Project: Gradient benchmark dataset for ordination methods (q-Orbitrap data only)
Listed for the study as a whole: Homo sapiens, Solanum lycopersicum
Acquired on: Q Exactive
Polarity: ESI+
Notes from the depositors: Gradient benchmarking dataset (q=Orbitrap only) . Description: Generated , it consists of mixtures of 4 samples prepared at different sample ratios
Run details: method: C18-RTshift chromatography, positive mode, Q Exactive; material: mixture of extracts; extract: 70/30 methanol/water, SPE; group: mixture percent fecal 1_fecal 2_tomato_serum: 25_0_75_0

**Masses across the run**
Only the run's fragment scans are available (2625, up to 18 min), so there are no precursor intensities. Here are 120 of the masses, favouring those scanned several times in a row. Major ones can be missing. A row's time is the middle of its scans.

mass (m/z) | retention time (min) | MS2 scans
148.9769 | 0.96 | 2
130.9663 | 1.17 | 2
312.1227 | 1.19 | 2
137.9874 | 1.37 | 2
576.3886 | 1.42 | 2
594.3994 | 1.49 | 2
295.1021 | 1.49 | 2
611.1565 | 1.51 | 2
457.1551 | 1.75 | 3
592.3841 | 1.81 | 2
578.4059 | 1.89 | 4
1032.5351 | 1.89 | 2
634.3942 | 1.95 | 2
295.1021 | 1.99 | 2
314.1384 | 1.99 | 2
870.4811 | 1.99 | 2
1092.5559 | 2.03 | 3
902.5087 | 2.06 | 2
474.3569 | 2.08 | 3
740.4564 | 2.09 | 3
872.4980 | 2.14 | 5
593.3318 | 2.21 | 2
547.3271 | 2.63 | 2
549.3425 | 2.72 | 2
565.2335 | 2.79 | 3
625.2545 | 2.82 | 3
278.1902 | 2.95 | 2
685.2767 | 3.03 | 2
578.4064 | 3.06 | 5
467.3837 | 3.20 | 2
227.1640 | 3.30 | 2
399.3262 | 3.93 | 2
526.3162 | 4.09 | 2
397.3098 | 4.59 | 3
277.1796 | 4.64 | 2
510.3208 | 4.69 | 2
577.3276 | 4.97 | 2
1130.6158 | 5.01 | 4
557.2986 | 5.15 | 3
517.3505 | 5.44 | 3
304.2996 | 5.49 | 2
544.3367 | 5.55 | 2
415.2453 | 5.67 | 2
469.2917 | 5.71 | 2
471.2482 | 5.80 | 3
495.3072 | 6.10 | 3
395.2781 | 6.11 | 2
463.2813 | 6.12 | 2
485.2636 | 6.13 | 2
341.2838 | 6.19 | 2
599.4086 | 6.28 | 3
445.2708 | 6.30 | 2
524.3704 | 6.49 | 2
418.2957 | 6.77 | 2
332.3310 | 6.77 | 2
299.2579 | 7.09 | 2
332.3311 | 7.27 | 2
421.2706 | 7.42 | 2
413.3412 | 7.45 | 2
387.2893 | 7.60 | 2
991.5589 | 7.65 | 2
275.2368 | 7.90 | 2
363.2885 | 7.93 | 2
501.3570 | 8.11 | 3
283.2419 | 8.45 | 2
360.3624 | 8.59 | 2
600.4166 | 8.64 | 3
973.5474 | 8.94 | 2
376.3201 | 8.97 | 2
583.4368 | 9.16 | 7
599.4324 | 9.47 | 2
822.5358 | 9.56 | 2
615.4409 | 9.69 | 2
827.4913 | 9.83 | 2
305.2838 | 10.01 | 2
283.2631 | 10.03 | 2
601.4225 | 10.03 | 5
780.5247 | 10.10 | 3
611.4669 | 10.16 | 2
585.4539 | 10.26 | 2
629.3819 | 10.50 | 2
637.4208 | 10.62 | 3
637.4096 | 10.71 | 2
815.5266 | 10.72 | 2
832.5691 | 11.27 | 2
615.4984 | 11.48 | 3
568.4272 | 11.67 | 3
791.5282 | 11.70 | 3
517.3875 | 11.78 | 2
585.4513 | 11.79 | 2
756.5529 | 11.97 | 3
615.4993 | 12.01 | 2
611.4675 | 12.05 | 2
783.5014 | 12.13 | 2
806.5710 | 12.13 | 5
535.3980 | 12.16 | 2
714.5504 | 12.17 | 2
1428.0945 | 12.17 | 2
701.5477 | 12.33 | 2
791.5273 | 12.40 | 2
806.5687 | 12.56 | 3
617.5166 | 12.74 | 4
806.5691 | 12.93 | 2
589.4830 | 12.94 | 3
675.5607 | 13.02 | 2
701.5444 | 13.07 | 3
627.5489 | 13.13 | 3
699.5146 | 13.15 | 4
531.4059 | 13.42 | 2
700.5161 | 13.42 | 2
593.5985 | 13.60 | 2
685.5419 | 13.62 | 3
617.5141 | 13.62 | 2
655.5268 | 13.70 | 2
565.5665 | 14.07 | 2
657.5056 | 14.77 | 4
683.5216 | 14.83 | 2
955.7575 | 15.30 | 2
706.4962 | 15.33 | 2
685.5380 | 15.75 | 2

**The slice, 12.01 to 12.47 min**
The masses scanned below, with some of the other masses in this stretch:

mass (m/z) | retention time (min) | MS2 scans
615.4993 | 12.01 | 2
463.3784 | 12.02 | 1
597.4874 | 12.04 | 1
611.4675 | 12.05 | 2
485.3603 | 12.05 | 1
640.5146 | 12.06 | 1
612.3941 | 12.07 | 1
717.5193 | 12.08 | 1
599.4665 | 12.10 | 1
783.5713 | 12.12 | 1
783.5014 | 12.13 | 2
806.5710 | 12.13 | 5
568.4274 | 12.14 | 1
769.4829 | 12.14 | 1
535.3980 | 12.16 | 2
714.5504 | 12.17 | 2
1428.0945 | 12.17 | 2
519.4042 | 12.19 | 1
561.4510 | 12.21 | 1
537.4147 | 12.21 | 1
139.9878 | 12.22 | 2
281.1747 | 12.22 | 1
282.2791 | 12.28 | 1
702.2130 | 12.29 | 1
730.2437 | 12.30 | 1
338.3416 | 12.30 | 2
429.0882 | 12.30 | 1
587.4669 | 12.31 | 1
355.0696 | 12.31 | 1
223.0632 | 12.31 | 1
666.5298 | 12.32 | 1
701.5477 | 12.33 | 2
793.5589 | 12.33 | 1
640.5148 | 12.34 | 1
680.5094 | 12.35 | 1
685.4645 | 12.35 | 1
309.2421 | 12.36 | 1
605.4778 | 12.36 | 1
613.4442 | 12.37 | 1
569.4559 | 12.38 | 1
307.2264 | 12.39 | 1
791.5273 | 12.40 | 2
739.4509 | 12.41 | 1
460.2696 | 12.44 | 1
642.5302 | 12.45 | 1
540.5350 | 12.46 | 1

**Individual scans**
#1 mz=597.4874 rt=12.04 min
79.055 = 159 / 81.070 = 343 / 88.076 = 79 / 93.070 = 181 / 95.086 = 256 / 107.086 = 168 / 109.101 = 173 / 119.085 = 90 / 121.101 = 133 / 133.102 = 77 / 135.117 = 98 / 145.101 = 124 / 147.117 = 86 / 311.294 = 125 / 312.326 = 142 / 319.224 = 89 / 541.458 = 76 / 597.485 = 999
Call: Ion formula probably C39H65O4+.
Peaks:
  597.485 C39H65O4+ (precursor)
  311.294 C20H39O2+
  145.101 C11H13+
  119.085 C9H11+
  109.101 C8H13+
  107.086 C8H11+
  95.086 C7H11+
  93.070 C7H9+
  81.070 C6H9+
  79.055 C6H7+

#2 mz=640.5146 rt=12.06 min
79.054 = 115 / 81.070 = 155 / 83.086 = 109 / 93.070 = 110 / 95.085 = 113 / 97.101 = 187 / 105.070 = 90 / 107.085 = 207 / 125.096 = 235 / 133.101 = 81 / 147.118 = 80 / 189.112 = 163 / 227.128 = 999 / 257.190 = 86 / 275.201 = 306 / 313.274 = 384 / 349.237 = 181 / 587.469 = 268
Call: Ion formula probably C37H70NO7+.
Peaks:
  349.237 C21H33O4+
  313.274 C19H37O3+
  275.201 C18H27O2+
  257.190 C18H25O+
  227.128 C12H19O4+
  189.112 C9H17O4+
  125.096 C8H13O+
  107.085 C8H11+
  105.070 C8H9+
  97.101 C7H13+
  95.085 C7H11+
  93.070 C7H9+
  83.086 C6H11+
  81.070 C6H9+
  79.054 C6H7+

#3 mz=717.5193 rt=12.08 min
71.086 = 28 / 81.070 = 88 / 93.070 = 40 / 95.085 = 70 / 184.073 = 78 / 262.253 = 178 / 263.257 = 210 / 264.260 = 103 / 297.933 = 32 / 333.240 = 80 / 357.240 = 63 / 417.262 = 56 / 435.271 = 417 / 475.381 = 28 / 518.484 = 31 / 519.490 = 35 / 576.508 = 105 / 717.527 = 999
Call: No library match. No confident formula. By mass alone: 95.085 C7H11+, 93.070 C7H9+, 81.070 C6H9+, 71.086 C5H11+.

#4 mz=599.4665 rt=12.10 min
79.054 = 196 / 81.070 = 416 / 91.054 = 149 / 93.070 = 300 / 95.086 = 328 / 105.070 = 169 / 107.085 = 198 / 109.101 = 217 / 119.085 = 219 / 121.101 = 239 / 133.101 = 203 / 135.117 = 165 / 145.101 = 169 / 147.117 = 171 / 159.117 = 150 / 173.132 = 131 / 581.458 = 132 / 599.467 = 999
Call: Composition C38H63O5+; not identified further.
Peaks:
  599.467 C38H63O5+ (precursor)
  581.458 C38H61O4+ (loss of H2O)
  173.132 C13H17+
  159.117 C12H15+
  145.101 C11H13+
  119.085 C9H11+
  109.101 C8H13+
  107.085 C8H11+
  105.070 C8H9+
  95.086 C7H11+
  93.070 C7H9+
  91.054 C7H7+
  81.070 C6H9+
  79.054 C6H7+

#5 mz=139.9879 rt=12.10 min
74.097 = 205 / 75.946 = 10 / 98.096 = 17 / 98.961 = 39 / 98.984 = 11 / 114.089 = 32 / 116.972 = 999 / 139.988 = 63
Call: Likely inorganic or metal-containing ion. This scan alone may not settle the call.

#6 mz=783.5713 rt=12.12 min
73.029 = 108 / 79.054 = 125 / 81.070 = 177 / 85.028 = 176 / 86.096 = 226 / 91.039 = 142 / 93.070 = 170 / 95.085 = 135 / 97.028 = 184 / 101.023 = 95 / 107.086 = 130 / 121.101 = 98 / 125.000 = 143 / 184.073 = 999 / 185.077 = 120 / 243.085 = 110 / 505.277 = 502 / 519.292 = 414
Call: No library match. No confident formula. By mass alone: 107.086 C8H11+, 101.023 C4H5O3+, 97.028 C5H5O2+, 95.085 C7H11+, 93.070 C7H9+, 91.039 C3H7O3+, 86.096 C5H12N+, 85.028 C4H5O2+, 81.070 C6H9+, 79.054 C6H7+, 73.029 C3H5O2+.

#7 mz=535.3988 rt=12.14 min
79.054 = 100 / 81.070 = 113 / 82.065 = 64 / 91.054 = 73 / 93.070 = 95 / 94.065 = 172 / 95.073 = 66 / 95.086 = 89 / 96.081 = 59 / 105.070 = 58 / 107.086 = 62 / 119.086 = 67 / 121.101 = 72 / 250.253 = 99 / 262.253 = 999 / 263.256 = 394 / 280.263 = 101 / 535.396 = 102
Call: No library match. No confident formula. By mass alone: 119.086 C9H11+, 107.086 C8H11+, 105.070 C8H9+, 96.081 C6H10N+, 95.086 C7H11+, 94.065 C6H8N+, 93.070 C7H9+, 91.054 C7H7+, 82.065 C5H8N+, 81.070 C6H9+, 79.054 C6H7+.

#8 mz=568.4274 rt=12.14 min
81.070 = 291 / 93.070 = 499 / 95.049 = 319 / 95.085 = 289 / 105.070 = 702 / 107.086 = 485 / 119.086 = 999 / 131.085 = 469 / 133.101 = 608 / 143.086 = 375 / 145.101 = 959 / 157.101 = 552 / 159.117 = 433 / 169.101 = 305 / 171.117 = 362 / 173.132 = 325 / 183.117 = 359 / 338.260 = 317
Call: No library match. Ranked ion formulas (unconfirmed): C36H59NO2P+ 0.19. By mass alone: 173.132 C13H17+, 171.117 C13H15+, 169.101 C13H13+, 159.117 C12H15+, 157.101 C12H13+, 145.101 C11H13+, 143.086 C11H11+, 131.085 C10H11+, 119.086 C9H11+, 107.086 C8H11+, 105.070 C8H9+, 95.085 C7H11+, 95.049 C6H7O+, 93.070 C7H9+, 81.070 C6H9+.

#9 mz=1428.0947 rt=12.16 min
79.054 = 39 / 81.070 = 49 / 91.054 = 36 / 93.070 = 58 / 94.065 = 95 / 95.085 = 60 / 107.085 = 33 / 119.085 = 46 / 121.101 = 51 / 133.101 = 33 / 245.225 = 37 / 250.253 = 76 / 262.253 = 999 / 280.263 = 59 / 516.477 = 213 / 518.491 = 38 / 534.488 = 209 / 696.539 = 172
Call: Tentatively the lipid HexCer 34:2;O3 (C40H75NO9, [2M+H]+). Another ion of the same compound would help confirm this.
Peaks:
  516.477 C34H62NO2+
  280.263 C18H34NO+
  262.253 C18H32N+
  250.253 C17H32N+
  119.085 C9H11+
  95.085 C7H11+
  94.065 C6H8N+
  93.070 C7H9+
  81.070 C6H9+

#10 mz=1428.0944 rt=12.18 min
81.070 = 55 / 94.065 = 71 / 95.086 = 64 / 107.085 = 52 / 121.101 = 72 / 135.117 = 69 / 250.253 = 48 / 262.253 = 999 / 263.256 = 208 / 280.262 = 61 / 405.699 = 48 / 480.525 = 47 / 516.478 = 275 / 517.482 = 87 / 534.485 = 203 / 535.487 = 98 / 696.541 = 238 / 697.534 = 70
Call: Tentatively the lipid HexCer 34:2;O3 (C40H75NO9, [2M+H]+). Another ion of the same compound would help confirm this.
Peaks:
  516.478 C34H62NO2+
  262.253 C18H32N+
  250.253 C17H32N+
  107.085 C8H11+
  95.086 C7H11+
  94.065 C6H8N+
  81.070 C6H9+

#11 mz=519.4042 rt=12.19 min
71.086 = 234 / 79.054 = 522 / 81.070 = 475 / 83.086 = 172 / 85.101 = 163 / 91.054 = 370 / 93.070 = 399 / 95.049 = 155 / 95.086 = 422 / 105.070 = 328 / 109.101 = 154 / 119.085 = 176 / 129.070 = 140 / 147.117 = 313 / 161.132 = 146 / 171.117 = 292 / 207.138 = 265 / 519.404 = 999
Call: Ion formula probably C32H55O5+.
Peaks:
  519.404 C32H55O5+ (precursor)
  207.138 C13H19O2+
  171.117 C13H15+
  161.132 C12H17+
  129.070 C10H9+
  119.085 C9H11+
  109.101 C8H13+
  105.070 C8H9+
  95.086 C7H11+
  95.049 C6H7O+
  93.070 C7H9+
  91.054 C7H7+
  85.101 C6H13+
  83.086 C6H11+
  81.070 C6H9+
  79.054 C6H7+
  71.086 C5H11+

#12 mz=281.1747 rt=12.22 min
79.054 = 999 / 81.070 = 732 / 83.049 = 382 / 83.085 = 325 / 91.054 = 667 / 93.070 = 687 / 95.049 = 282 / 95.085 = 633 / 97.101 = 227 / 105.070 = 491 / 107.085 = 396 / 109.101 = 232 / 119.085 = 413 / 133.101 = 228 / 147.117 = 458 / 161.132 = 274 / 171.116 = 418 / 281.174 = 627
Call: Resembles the [M+H]+ spectrum of a known compound (C=C(C(=O)O)C1CCC2(C)CCCC(=C)C2C1O, m/z 251.1642); the precursor differs by +CH2O. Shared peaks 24, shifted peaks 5. Ion C16H25O4+, neutral C16H24O4. The scaffold is a hypothesis.
Peaks:
  281.174 C16H25O4+ (precursor)
  161.132 C12H17+ (loss of C4H8O4)
  119.085 C9H11+ (loss of C7H14O4)
  109.101 C8H13+ (loss of C8H12O4)
  107.085 C8H11+ (loss of C8H14O4)
  105.070 C8H9+ (loss of C8H16O4)
  97.101 C7H13+ (loss of C9H12O4)
  95.085 C7H11+ (loss of C9H14O4)
  95.049 C6H7O+ (loss of C10H18O3)
  93.070 C7H9+ (loss of C9H16O4)
  91.054 C7H7+ (loss of C9H18O4)
  83.085 C6H11+ (loss of C10H14O4)
  83.049 C5H7O+ (loss of C11H18O3)
  81.070 C6H9+
  79.054 C6H7+

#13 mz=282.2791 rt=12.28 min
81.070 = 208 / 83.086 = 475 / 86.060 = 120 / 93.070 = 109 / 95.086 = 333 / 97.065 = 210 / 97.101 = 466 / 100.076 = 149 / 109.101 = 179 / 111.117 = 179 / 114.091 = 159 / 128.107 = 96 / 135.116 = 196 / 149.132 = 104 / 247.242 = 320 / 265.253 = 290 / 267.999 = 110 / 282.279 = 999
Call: Composition C18H36NO+; not identified further. Class: Fatty Acyls. Possibly formed in the source.
Peaks:
  282.279 C18H36NO+ (precursor)
  265.253 C18H33O+ (loss of NH3)
  247.242 C18H31+ (loss of H2O + NH3)
  149.132 C11H17+
  128.107 C7H14NO+ (loss of C11H22)
  114.091 C6H12NO+ (loss of C12H24)
  111.117 C8H15+ (loss of C10H21NO)
  109.101 C8H13+ (loss of C10H23NO)
  100.076 C5H10NO+ (loss of C13H26)
  97.101 C7H13+ (loss of C11H23NO)
  97.065 C6H9O+ (loss of C12H27N)
  95.086 C7H11+ (loss of C11H25NO)
  93.070 C7H9+
  86.060 C4H8NO+ (loss of C14H28)
  83.086 C6H11+ (loss of C12H25NO)
  81.070 C6H9+

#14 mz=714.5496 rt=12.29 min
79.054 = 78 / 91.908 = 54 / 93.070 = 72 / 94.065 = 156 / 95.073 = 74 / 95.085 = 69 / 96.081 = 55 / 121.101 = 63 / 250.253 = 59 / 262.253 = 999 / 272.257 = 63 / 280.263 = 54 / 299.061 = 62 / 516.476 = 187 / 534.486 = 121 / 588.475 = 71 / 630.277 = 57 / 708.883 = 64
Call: Appears at about the same time as scan 9, and the two masses fit one molecule, C40H75NO9, as [2M+H]+ there and [M+H]+ here. That would make the ion C40H76NO9+.
Peaks:
  516.476 C34H62NO2+ (loss of C6H14O7)
  280.263 C18H34NO+
  262.253 C18H32N+
  250.253 C17H32N+
  96.081 C6H10N+
  95.085 C7H11+
  94.065 C6H8N+
  93.070 C7H9+
  79.054 C6H7+

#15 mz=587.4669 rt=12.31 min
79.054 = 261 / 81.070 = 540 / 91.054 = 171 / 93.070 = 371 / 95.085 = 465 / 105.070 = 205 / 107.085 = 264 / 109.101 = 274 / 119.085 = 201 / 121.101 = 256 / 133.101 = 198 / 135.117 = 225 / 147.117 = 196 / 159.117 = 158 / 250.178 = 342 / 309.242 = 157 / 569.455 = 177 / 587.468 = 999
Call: Ion formula probably C37H63O5+.
Peaks:
  587.468 C37H63O5+ (precursor)
  569.455 C37H61O4+ (loss of H2O)
  309.242 C19H33O3+
  159.117 C12H15+
  119.085 C9H11+
  109.101 C8H13+
  107.085 C8H11+
  105.070 C8H9+
  95.085 C7H11+
  93.070 C7H9+
  91.054 C7H7+
  81.070 C6H9+
  79.054 C6H7+

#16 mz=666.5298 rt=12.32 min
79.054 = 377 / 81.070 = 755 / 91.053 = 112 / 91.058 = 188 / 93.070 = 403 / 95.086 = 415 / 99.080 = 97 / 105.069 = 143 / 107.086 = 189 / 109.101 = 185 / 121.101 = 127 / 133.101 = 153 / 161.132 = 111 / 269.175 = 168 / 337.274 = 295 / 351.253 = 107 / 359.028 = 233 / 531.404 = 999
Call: Ion formula probably C39H72NO7+.
Peaks:
  351.253 C21H35O4+
  337.274 C21H37O3+
  269.175 C15H25O4+
  161.132 C12H17+
  109.101 C8H13+
  107.086 C8H11+
  105.069 C8H9+
  99.080 C6H11O+
  95.086 C7H11+
  93.070 C7H9+
  91.053 C7H7+
  81.070 C6H9+
  79.054 C6H7+

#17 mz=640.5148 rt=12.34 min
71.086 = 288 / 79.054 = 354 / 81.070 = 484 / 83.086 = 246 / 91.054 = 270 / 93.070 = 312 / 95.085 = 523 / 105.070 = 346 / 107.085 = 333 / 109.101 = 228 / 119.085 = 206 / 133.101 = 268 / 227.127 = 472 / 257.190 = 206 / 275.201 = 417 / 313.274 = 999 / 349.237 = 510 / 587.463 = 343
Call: Ion formula probably C37H70NO7+.
Peaks:
  349.237 C21H33O4+
  313.274 C19H37O3+
  275.201 C18H27O2+
  257.190 C18H25O+
  227.127 C12H19O4+
  119.085 C9H11+
  109.101 C8H13+
  107.085 C8H11+
  105.070 C8H9+
  95.085 C7H11+
  93.070 C7H9+
  91.054 C7H7+
  83.086 C6H11+
  81.070 C6H9+
  79.054 C6H7+
  71.086 C5H11+

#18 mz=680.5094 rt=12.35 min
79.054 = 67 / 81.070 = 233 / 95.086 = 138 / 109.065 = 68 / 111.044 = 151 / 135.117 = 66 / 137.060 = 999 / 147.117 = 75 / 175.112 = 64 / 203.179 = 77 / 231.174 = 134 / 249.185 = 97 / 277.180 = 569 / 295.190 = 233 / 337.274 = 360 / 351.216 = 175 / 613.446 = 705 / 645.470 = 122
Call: C39H70NO8+; most likely C39H66O8 as [M+NH4]+. No structure assigned.
Peaks:
  645.470 C39H65O7+ (loss of H2O + NH3)
  613.446 C38H61O6+
  351.216 C20H31O5+
  337.274 C21H37O3+
  295.190 C17H27O4+
  277.180 C17H25O3+
  249.185 C16H25O2+
  231.174 C16H23O+
  203.179 C15H23+
  175.112 C12H15O+
  137.060 C8H9O2+
  111.044 C6H7O2+
  109.065 C7H9O+
  95.086 C7H11+
  81.070 C6H9+
  79.054 C6H7+

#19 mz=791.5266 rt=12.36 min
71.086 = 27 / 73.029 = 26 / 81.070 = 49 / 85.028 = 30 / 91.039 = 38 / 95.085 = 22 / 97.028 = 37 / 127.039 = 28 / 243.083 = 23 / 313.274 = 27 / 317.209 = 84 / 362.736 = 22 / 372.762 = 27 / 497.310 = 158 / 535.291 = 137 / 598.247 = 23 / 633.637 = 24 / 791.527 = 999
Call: Ion formula probably C43H76NaO11+.
Peaks:
  791.527 C43H76NaO11+ (precursor)
  317.209 C18H30NaO3+
  313.274 C19H37O3+
  243.083 C9H16NaO6+
  127.039 C6H7O3+
  97.028 C5H5O2+
  95.085 C7H11+
  91.039 C3H7O3+
  85.028 C4H5O2+
  81.070 C6H9+
  73.029 C3H5O2+
  71.086 C5H11+

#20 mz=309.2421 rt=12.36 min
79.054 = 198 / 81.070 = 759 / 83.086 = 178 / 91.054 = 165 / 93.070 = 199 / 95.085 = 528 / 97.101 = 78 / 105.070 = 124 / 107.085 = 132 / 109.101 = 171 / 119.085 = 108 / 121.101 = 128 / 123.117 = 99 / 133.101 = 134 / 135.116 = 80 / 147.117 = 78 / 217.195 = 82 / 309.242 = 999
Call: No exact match. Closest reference: FA 18:3;O ([M+H]+ 295.2268), shifted by +14.0157 (+CH2). 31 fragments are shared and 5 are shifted. So [M+H]+ of C19H32O3. Suggests one more CH2 (methylated form or homolog). The link is tentative.
Peaks:
  309.242 C19H33O3+ (precursor)
  119.085 C9H11+ (loss of C10H22O3)
  109.101 C8H13+
  107.085 C8H11+
  105.070 C8H9+
  97.101 C7H13+
  95.085 C7H11+
  93.070 C7H9+
  91.054 C7H7+
  83.086 C6H11+
  81.070 C6H9+
  79.054 C6H7+

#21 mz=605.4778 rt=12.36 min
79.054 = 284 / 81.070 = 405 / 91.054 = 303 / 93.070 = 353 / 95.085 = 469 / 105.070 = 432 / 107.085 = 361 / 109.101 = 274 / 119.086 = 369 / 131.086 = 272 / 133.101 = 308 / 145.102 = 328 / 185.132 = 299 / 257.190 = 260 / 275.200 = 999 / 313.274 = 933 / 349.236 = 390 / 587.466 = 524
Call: Composition C37H65O6+; not identified further.
Peaks:
  587.466 C37H63O5+ (loss of H2O)
  313.274 C19H37O3+
  275.200 C18H27O2+
  257.190 C18H25O+
  185.132 C14H17+
  145.102 C11H13+
  131.086 C10H11+
  119.086 C9H11+
  109.101 C8H13+
  107.085 C8H11+
  105.070 C8H9+
  95.085 C7H11+
  93.070 C7H9+
  91.054 C7H7+
  81.070 C6H9+
  79.054 C6H7+

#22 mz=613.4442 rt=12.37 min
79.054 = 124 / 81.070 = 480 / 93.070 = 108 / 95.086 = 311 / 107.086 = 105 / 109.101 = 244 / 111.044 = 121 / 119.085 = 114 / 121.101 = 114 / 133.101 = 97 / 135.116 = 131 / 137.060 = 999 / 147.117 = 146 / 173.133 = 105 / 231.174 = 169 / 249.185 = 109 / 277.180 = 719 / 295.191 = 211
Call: Ion formula probably C38H61O6+.
Peaks:
  295.191 C17H27O4+
  277.180 C17H25O3+
  249.185 C16H25O2+
  231.174 C16H23O+
  173.133 C13H17+
  137.060 C8H9O2+
  119.085 C9H11+
  111.044 C6H7O2+
  109.101 C8H13+
  107.086 C8H11+
  95.086 C7H11+
  93.070 C7H9+
  81.070 C6H9+
  79.054 C6H7+

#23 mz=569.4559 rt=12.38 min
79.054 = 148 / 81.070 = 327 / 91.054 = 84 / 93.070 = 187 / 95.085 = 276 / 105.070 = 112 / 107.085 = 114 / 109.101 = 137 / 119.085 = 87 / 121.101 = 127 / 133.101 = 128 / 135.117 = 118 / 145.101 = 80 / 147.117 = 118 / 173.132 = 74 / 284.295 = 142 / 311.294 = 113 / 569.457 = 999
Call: Composition C37H61O4+; not identified further. Class: Glycerolipids.
Peaks:
  569.457 C37H61O4+ (precursor)
  311.294 C20H39O2+
  173.132 C13H17+
  145.101 C11H13+
  119.085 C9H11+
  109.101 C8H13+
  107.085 C8H11+
  105.070 C8H9+
  95.085 C7H11+
  93.070 C7H9+
  91.054 C7H7+
  81.070 C6H9+
  79.054 C6H7+

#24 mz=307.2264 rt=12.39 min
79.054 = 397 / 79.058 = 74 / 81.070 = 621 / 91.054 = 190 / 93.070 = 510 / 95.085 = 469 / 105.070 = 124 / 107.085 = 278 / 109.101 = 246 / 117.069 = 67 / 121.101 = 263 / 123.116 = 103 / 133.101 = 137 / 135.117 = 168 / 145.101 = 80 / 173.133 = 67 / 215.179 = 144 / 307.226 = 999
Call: Tentatively the lipid MG 16:3 (C19H32O4, [M+H-H2O]+).
Peaks:
  307.226 C19H31O3+ (precursor)
  215.179 C16H23+ (loss of C3H8O3)
  173.133 C13H17+ (loss of C6H14O3)
  145.101 C11H13+ (loss of C8H18O3)
  117.069 C9H9+ (loss of C10H22O3)
  109.101 C8H13+ (loss of C11H18O3)
  107.085 C8H11+
  105.070 C8H9+
  95.085 C7H11+
  93.070 C7H9+
  91.054 C7H7+
  81.070 C6H9+
  79.054 C6H7+

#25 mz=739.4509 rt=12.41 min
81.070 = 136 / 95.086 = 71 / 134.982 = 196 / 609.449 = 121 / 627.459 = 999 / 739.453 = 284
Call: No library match. Ranked ion formulas (unconfirmed): C38H69NaO10P+ 0.24. By mass alone: 95.086 C7H11+, 81.070 C6H9+.

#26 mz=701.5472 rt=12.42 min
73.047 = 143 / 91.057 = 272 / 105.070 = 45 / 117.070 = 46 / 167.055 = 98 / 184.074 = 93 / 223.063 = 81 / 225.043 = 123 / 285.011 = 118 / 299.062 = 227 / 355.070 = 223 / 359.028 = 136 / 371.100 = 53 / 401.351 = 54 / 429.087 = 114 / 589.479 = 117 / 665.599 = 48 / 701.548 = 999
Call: Likely siloxane background ion.

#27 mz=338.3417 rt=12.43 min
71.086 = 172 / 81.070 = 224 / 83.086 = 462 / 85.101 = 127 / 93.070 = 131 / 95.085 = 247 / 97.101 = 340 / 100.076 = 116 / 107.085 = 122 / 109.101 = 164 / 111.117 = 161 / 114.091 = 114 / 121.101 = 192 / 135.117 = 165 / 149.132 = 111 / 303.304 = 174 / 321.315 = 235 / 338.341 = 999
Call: C22H44NO+; most likely C22H43NO as [M+H]+. No structure assigned. Class: Fatty Acyls.
Peaks:
  338.341 C22H44NO+ (precursor)
  321.315 C22H41O+ (loss of NH3)
  303.304 C22H39+ (loss of H2O + NH3)
  149.132 C11H17+
  114.091 C6H12NO+
  111.117 C8H15+
  109.101 C8H13+
  107.085 C8H11+
  100.076 C5H10NO+
  97.101 C7H13+
  95.085 C7H11+
  93.070 C7H9+
  85.101 C6H13+
  83.086 C6H11+
  81.070 C6H9+
  71.086 C5H11+

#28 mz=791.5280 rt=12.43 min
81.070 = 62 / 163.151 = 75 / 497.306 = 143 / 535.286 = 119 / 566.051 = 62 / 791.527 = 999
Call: Ion formula probably C43H76NaO11+.

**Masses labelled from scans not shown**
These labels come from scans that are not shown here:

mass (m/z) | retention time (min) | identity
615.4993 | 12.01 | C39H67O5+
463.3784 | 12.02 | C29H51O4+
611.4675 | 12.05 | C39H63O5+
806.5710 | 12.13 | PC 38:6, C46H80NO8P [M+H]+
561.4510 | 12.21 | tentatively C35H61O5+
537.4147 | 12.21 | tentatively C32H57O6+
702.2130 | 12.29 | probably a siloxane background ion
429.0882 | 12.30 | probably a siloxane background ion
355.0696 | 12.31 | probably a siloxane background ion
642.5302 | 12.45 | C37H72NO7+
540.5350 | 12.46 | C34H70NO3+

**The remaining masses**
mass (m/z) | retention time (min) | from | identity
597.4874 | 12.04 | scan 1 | tentatively C39H65O4+
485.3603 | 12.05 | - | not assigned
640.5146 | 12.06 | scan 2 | tentatively C37H70NO7+
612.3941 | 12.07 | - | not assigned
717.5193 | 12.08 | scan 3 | not assigned
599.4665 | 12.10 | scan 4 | C38H63O5+
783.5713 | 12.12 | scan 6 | not assigned
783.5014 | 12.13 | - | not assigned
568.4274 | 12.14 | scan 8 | not assigned
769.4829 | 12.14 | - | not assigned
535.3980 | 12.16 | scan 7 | not assigned
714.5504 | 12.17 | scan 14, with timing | probably [M+H]+ of the molecule that gives 1428.0945 (tentatively HexCer 34:2;O3)
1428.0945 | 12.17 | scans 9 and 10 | tentatively HexCer 34:2;O3, C40H75NO9 [2M+H]+
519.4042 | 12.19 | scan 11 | tentatively C32H55O5+
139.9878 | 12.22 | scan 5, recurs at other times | probably an inorganic or metal-containing ion (perhaps background, or a peak's tail)
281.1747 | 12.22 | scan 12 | probably C16H24O4 [M+H]+
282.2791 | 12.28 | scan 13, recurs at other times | C18H36NO+ (perhaps background, or a peak's tail)
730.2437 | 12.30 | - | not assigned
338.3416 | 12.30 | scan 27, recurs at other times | probably C22H43NO [M+H]+ (perhaps background, or a peak's tail)
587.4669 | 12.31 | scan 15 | tentatively C37H63O5+
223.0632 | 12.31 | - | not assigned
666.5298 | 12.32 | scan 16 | tentatively C39H72NO7+
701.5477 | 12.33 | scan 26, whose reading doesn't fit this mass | not assigned
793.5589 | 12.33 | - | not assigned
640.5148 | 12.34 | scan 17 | tentatively C37H70NO7+
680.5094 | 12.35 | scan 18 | probably C39H66O8 [M+NH4]+
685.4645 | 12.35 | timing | probably [M+Na]+ of the molecule that gives 680.5094 (C39H66O8)
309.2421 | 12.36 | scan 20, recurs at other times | probably C19H32O3 [M+H]+ (perhaps background, or a peak's tail)
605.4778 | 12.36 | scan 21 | C37H65O6+
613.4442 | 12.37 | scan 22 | tentatively C38H61O6+
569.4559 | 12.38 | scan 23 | C37H61O4+
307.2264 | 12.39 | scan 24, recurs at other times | tentatively MG 16:3, C19H32O4 [M+H-H2O]+ (perhaps background, or a peak's tail)
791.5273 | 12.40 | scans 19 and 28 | tentatively C43H76NaO11+
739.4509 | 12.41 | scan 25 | not assigned
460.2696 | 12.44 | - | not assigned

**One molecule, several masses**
- At 12.17 min, 2 masses probably come from one molecule, tentatively HexCer 34:2;O3 (C40H75NO9): 1428.0945 [2M+H]+ and 714.5504 [M+H]+.
- At 12.35 min, 2 masses probably come from one molecule, C39H66O8: 680.5094 [M+NH4]+ and 685.4645 [M+Na]+.